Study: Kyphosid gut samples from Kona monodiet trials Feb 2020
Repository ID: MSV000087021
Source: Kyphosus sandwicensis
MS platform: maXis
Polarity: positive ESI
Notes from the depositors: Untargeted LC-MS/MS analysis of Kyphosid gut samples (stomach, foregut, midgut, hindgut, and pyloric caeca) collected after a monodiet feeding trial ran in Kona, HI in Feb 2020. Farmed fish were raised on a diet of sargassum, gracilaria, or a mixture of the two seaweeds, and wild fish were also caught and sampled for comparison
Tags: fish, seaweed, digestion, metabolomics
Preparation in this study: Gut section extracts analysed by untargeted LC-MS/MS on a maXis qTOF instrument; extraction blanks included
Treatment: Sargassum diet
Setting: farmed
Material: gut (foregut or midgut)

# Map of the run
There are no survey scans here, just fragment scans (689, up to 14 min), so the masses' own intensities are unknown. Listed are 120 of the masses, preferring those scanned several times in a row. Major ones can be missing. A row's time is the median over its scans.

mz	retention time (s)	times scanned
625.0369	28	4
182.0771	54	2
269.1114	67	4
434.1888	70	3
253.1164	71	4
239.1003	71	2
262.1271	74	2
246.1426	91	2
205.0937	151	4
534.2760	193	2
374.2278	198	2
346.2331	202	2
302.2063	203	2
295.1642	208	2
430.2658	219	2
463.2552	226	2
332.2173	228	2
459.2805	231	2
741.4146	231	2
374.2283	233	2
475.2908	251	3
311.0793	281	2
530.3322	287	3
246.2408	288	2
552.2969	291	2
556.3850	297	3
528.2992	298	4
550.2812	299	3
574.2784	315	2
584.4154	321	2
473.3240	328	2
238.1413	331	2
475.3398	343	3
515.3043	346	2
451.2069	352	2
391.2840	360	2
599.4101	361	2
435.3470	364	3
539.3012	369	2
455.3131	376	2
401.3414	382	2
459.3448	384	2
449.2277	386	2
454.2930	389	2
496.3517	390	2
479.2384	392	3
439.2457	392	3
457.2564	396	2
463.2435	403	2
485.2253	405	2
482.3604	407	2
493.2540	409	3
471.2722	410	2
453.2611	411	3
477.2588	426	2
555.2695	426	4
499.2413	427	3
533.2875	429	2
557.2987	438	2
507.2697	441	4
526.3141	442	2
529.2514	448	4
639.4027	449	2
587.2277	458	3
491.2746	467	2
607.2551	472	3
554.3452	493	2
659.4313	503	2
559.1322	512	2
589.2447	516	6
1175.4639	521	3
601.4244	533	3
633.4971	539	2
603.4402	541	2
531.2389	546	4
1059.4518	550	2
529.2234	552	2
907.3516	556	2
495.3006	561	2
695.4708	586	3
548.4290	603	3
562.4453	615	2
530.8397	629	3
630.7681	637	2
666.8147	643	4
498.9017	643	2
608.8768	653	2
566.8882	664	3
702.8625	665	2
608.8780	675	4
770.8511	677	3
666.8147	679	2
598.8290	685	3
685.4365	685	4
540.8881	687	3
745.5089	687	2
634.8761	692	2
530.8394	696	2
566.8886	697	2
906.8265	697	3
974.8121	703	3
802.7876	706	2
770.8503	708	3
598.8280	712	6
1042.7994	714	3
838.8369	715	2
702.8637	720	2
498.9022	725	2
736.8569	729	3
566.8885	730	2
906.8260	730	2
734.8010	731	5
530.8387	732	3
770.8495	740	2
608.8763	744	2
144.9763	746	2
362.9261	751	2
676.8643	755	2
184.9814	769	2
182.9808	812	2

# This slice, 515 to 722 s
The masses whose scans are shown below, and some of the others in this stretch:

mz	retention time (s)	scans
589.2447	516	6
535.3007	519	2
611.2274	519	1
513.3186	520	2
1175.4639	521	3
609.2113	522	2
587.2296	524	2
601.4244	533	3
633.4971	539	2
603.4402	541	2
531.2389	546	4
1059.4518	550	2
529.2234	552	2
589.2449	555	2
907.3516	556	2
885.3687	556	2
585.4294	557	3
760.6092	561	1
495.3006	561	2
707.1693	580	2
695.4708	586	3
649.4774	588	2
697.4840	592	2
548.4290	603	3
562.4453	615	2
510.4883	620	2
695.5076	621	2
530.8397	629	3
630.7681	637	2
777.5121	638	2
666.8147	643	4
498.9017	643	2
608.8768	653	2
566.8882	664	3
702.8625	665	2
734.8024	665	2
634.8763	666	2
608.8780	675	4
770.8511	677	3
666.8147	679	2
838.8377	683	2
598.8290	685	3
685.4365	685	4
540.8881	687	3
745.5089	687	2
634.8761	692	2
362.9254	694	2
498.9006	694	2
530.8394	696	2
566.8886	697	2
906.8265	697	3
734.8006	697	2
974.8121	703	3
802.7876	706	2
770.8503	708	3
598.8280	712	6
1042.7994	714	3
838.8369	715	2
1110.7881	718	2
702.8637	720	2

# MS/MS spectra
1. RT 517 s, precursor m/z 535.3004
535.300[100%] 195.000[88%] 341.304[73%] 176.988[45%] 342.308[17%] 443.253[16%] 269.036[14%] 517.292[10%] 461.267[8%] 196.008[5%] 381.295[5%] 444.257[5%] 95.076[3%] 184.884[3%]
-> Composition C24H49NaO9P+; not identified further.

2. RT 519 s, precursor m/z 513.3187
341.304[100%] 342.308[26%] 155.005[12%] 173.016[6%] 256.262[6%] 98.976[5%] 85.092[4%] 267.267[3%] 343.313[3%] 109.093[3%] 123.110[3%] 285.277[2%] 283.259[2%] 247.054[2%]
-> Probably LPG 18:0, C24H49O9P, as [M+H]+.
Peak formulas, by exact mass: m/z 341.304 C21H41O3+

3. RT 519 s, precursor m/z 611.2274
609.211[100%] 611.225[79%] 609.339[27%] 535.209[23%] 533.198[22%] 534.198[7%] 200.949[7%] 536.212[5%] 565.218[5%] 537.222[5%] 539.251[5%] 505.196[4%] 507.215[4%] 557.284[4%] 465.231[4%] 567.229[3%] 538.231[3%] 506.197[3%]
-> Tentative composition C35H32N4NaO5+. Another ion of the same compound would help confirm this.

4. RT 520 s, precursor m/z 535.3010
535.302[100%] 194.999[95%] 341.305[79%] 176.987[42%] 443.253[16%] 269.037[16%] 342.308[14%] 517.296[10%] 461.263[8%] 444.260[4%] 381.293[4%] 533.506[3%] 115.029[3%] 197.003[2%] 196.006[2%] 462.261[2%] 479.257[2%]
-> Appears at about the same time as scan 2, and together they fit one molecule, C24H49O9P, as [M+H]+ there and [M+Na]+ here. So this ion is probably C24H49NaO9P+.
Peak formulas, by exact mass: m/z 341.305 C21H41O3+; m/z 443.253 C21H41NaO6P+; m/z 461.263 C21H43NaO7P+; m/z 535.302 C24H49NaO9P+ precursor

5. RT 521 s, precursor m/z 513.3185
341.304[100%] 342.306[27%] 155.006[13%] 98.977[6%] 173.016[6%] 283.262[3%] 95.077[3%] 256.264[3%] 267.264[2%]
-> Probably LPG 18:0, C24H49O9P, as [M+H]+.
Peak formulas, by exact mass: m/z 341.304 C21H41O3+

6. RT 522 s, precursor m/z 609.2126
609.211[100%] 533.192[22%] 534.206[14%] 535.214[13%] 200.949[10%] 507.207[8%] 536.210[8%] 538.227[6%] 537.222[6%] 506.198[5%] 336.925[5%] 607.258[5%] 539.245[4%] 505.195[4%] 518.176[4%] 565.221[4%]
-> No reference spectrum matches. No confident formula. Losses from the precursor: CO2 to 565.221, C2H2O3 to 535.214.

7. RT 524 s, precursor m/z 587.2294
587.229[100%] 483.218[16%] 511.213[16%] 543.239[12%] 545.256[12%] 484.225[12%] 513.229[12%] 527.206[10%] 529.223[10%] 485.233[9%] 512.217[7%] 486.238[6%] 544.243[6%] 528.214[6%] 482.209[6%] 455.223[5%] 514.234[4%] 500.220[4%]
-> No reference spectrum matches. Candidate ion formulas, none certain: C34H35O9+ 0.16; C22H39N2O16+ 0.08. Losses from the precursor: CO2 to 543.239, C2H4O2 to 527.206, C2H2O3 to 513.229.

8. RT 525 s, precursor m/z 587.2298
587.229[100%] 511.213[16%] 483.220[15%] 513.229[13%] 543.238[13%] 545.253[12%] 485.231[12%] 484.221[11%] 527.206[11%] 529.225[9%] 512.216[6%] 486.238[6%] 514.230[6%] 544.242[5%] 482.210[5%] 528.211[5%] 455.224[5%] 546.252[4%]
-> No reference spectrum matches. No confident formula. Losses from the precursor: CO2 to 543.238, C2H2O3 to 513.229.

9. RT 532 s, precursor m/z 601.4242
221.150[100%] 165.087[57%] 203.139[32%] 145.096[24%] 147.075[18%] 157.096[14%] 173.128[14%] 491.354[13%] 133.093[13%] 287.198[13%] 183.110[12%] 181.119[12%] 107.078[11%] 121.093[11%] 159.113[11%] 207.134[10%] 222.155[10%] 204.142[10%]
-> Tentative composition C40H57O4+. A better scan would help confirm this. Some main peaks are unassigned, so the spectrum may be mixed.

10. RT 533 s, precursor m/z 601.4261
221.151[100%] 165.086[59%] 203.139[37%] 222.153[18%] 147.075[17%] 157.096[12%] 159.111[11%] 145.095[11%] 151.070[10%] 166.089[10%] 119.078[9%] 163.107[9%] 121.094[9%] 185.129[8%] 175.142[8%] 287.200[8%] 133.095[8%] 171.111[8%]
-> Tentative composition C40H57O4+. A better scan would help confirm this. Some main peaks are unassigned, so the spectrum may be mixed.

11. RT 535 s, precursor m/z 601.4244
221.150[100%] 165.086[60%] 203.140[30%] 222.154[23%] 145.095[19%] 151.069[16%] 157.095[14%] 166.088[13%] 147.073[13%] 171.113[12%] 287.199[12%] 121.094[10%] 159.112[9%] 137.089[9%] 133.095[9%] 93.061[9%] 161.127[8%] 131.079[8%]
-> Tentative composition C40H57O4+. A better scan would help confirm this. Some main peaks are unassigned, so the spectrum may be mixed.

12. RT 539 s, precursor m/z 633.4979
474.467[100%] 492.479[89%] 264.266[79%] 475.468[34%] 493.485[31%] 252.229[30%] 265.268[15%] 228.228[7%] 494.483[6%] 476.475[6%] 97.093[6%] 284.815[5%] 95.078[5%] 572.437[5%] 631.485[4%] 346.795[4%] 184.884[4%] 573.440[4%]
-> Likely formula C34H69N2O6P ([M+H]+, ion C34H70N2O6P+). Class: Organic phosphoric acids and derivatives.
Peak formulas, by exact mass: m/z 474.467 C32H60NO+; m/z 492.479 C32H62NO2+

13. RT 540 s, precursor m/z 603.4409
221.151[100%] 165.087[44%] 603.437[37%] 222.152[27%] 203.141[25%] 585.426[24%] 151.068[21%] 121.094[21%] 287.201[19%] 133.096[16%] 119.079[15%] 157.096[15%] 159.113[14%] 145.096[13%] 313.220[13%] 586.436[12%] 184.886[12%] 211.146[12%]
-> Tentative composition C40H59O4+. Another ion of the same compound would help confirm this. Some main peaks are unassigned, so the spectrum may be mixed.

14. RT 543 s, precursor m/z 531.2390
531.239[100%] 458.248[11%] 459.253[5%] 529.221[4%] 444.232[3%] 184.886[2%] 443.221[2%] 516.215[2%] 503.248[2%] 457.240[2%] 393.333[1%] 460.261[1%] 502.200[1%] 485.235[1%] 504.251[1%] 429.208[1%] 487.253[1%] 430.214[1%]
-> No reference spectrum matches. Candidate ion formulas, none certain: C33H31N4O3+ 0.25; C27H40NaO7S+ 0.14. Losses from the precursor: C2H2O3 to 457.240.

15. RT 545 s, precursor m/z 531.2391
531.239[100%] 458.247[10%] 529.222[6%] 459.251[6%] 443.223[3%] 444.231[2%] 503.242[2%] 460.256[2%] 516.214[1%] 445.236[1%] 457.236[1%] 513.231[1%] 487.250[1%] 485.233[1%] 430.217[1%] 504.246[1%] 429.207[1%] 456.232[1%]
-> Tentative composition C33H31N4O3+.
Candidates for C33H30N4O3 [M+H]+, with the chance of each: C=Cc1c(C)c2cc3nc(c4c5[nH]c(cc6nc(cc1[nH]2)C(C)=C6CC)c(C)c5C(=O)OC4=O)C(C=CC)=C3C (in silico) 16%; other 84%
Peak formulas, by exact mass: m/z 429.207 C29H25N4+; m/z 430.217 C31H28NO+; m/z 443.223 C30H27N4+; m/z 444.231 C32H30NO+; m/z 458.247 C31H30N4+•; m/z 485.233 C32H29N4O+; m/z 487.250 C32H31N4O+; m/z 503.242 C32H31N4O2+; m/z 513.231 C33H29N4O2+; m/z 516.214 C32H28N4O3+•; m/z 531.239 C33H31N4O3+ precursor

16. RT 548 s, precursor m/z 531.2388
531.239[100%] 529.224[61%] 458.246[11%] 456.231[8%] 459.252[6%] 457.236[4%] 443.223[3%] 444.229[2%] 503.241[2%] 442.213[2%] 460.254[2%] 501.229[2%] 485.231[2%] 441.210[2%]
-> Tentative composition C33H31N4O3+.

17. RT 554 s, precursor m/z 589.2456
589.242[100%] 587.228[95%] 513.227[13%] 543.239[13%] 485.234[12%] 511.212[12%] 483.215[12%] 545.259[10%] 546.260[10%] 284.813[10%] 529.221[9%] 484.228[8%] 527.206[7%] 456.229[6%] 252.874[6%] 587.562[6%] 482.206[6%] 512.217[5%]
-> Tentative composition C35H33N4O5+.

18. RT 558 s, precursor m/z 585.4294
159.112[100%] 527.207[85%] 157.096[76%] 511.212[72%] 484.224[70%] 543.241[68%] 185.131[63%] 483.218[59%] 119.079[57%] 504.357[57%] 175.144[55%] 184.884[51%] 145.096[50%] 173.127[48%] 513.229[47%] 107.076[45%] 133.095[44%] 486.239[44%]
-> Tentative composition C40H57O3+. Some main peaks are unassigned, so the spectrum may be mixed.

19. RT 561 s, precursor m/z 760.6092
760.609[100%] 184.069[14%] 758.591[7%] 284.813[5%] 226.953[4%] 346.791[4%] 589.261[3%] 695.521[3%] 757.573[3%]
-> Tentative composition C46H82NO7+.

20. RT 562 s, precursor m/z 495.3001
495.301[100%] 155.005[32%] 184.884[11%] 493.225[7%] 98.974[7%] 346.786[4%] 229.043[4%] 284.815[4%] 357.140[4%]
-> Tentative composition C33H39N2O2+. A better scan would help confirm this.

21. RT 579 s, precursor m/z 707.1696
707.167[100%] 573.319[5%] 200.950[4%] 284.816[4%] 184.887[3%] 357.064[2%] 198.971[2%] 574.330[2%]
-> Reads as siloxane background ion. A better scan would help confirm this.

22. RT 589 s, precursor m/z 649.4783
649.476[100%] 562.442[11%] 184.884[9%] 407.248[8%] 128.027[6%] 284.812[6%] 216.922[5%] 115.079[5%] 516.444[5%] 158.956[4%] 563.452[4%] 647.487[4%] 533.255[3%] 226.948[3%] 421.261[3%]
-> Composition C35H66N2NaO7+; not identified further. A better scan would help confirm this.

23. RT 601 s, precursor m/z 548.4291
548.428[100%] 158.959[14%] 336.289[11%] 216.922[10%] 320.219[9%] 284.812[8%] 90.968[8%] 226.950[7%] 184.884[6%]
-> Composition C31H59NNaO5+; not identified further. Another ion of the same compound would help confirm this.

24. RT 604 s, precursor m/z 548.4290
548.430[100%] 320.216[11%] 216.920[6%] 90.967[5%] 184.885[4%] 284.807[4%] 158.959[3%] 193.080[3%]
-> Composition C31H59NNaO5+; not identified further. Another ion of the same compound would help confirm this.

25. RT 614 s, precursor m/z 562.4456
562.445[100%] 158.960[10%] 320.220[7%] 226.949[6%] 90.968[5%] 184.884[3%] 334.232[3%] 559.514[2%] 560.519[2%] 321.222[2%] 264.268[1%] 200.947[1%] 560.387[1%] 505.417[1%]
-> Tentative composition C32H61NNaO5+. A better scan would help confirm this.

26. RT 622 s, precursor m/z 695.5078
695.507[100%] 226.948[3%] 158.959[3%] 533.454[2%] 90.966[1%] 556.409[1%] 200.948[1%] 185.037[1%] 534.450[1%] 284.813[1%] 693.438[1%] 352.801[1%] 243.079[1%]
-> Reads as inorganic or metal-containing ion. A better scan would help confirm this.

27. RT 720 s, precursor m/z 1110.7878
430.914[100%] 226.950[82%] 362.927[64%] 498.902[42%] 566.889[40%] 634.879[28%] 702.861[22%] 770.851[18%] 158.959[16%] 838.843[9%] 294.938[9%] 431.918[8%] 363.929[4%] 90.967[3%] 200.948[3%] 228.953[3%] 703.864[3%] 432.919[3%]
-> Reads as salt cluster ion.

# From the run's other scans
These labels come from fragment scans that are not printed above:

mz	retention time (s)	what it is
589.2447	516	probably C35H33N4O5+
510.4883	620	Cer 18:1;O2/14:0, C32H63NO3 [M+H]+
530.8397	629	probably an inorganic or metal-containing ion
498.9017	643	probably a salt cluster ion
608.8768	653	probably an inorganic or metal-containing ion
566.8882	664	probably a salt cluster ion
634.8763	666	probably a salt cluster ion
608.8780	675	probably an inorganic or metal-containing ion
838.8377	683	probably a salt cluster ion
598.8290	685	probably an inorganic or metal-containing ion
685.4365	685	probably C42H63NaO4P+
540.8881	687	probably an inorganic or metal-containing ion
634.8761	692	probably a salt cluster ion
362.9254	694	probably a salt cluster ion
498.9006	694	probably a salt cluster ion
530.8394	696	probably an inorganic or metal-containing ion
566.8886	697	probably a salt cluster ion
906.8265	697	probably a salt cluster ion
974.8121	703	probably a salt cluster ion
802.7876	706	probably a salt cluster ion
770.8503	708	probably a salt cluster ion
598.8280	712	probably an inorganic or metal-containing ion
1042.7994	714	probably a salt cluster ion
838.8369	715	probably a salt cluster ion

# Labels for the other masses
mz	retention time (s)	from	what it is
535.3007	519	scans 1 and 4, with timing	probably [M+Na]+ of the molecule that gives 513.3186 (likely LPG 18:0)
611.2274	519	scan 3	tentatively C35H32N4NaO5+
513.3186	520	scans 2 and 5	likely LPG 18:0, C24H49O9P [M+H]+
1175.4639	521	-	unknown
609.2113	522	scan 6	unknown
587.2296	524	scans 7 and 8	unknown
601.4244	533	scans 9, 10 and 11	tentatively C40H57O4+ (the spectrum may be mixed)
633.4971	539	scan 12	probably C34H69N2O6P [M+H]+
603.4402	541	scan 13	tentatively C40H59O4+ (the spectrum may be mixed)
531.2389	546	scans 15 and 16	tentatively C33H31N4O3+
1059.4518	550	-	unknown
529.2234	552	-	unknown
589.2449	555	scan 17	tentatively C35H33N4O5+
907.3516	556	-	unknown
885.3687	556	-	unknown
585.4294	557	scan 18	tentatively C40H57O3+ (the spectrum may be mixed)
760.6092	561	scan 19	tentatively C46H82NO7+
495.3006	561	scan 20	tentatively C33H39N2O2+
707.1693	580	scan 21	probably a siloxane background ion
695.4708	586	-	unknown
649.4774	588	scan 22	probably C35H66N2NaO7+
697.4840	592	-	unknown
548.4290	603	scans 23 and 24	probably C31H59NNaO5+
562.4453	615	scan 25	tentatively C32H61NNaO5+
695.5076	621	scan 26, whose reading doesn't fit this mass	unknown
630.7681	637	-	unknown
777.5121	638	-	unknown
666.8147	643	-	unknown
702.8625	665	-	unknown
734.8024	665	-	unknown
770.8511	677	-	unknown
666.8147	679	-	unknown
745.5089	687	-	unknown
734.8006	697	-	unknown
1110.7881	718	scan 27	probably a salt cluster ion
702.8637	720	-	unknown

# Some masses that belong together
- At 520 s, 2 masses probably come from one molecule, likely LPG 18:0 (C24H49O9P): 513.3186 [M+H]+ and 535.3007 [M+Na]+.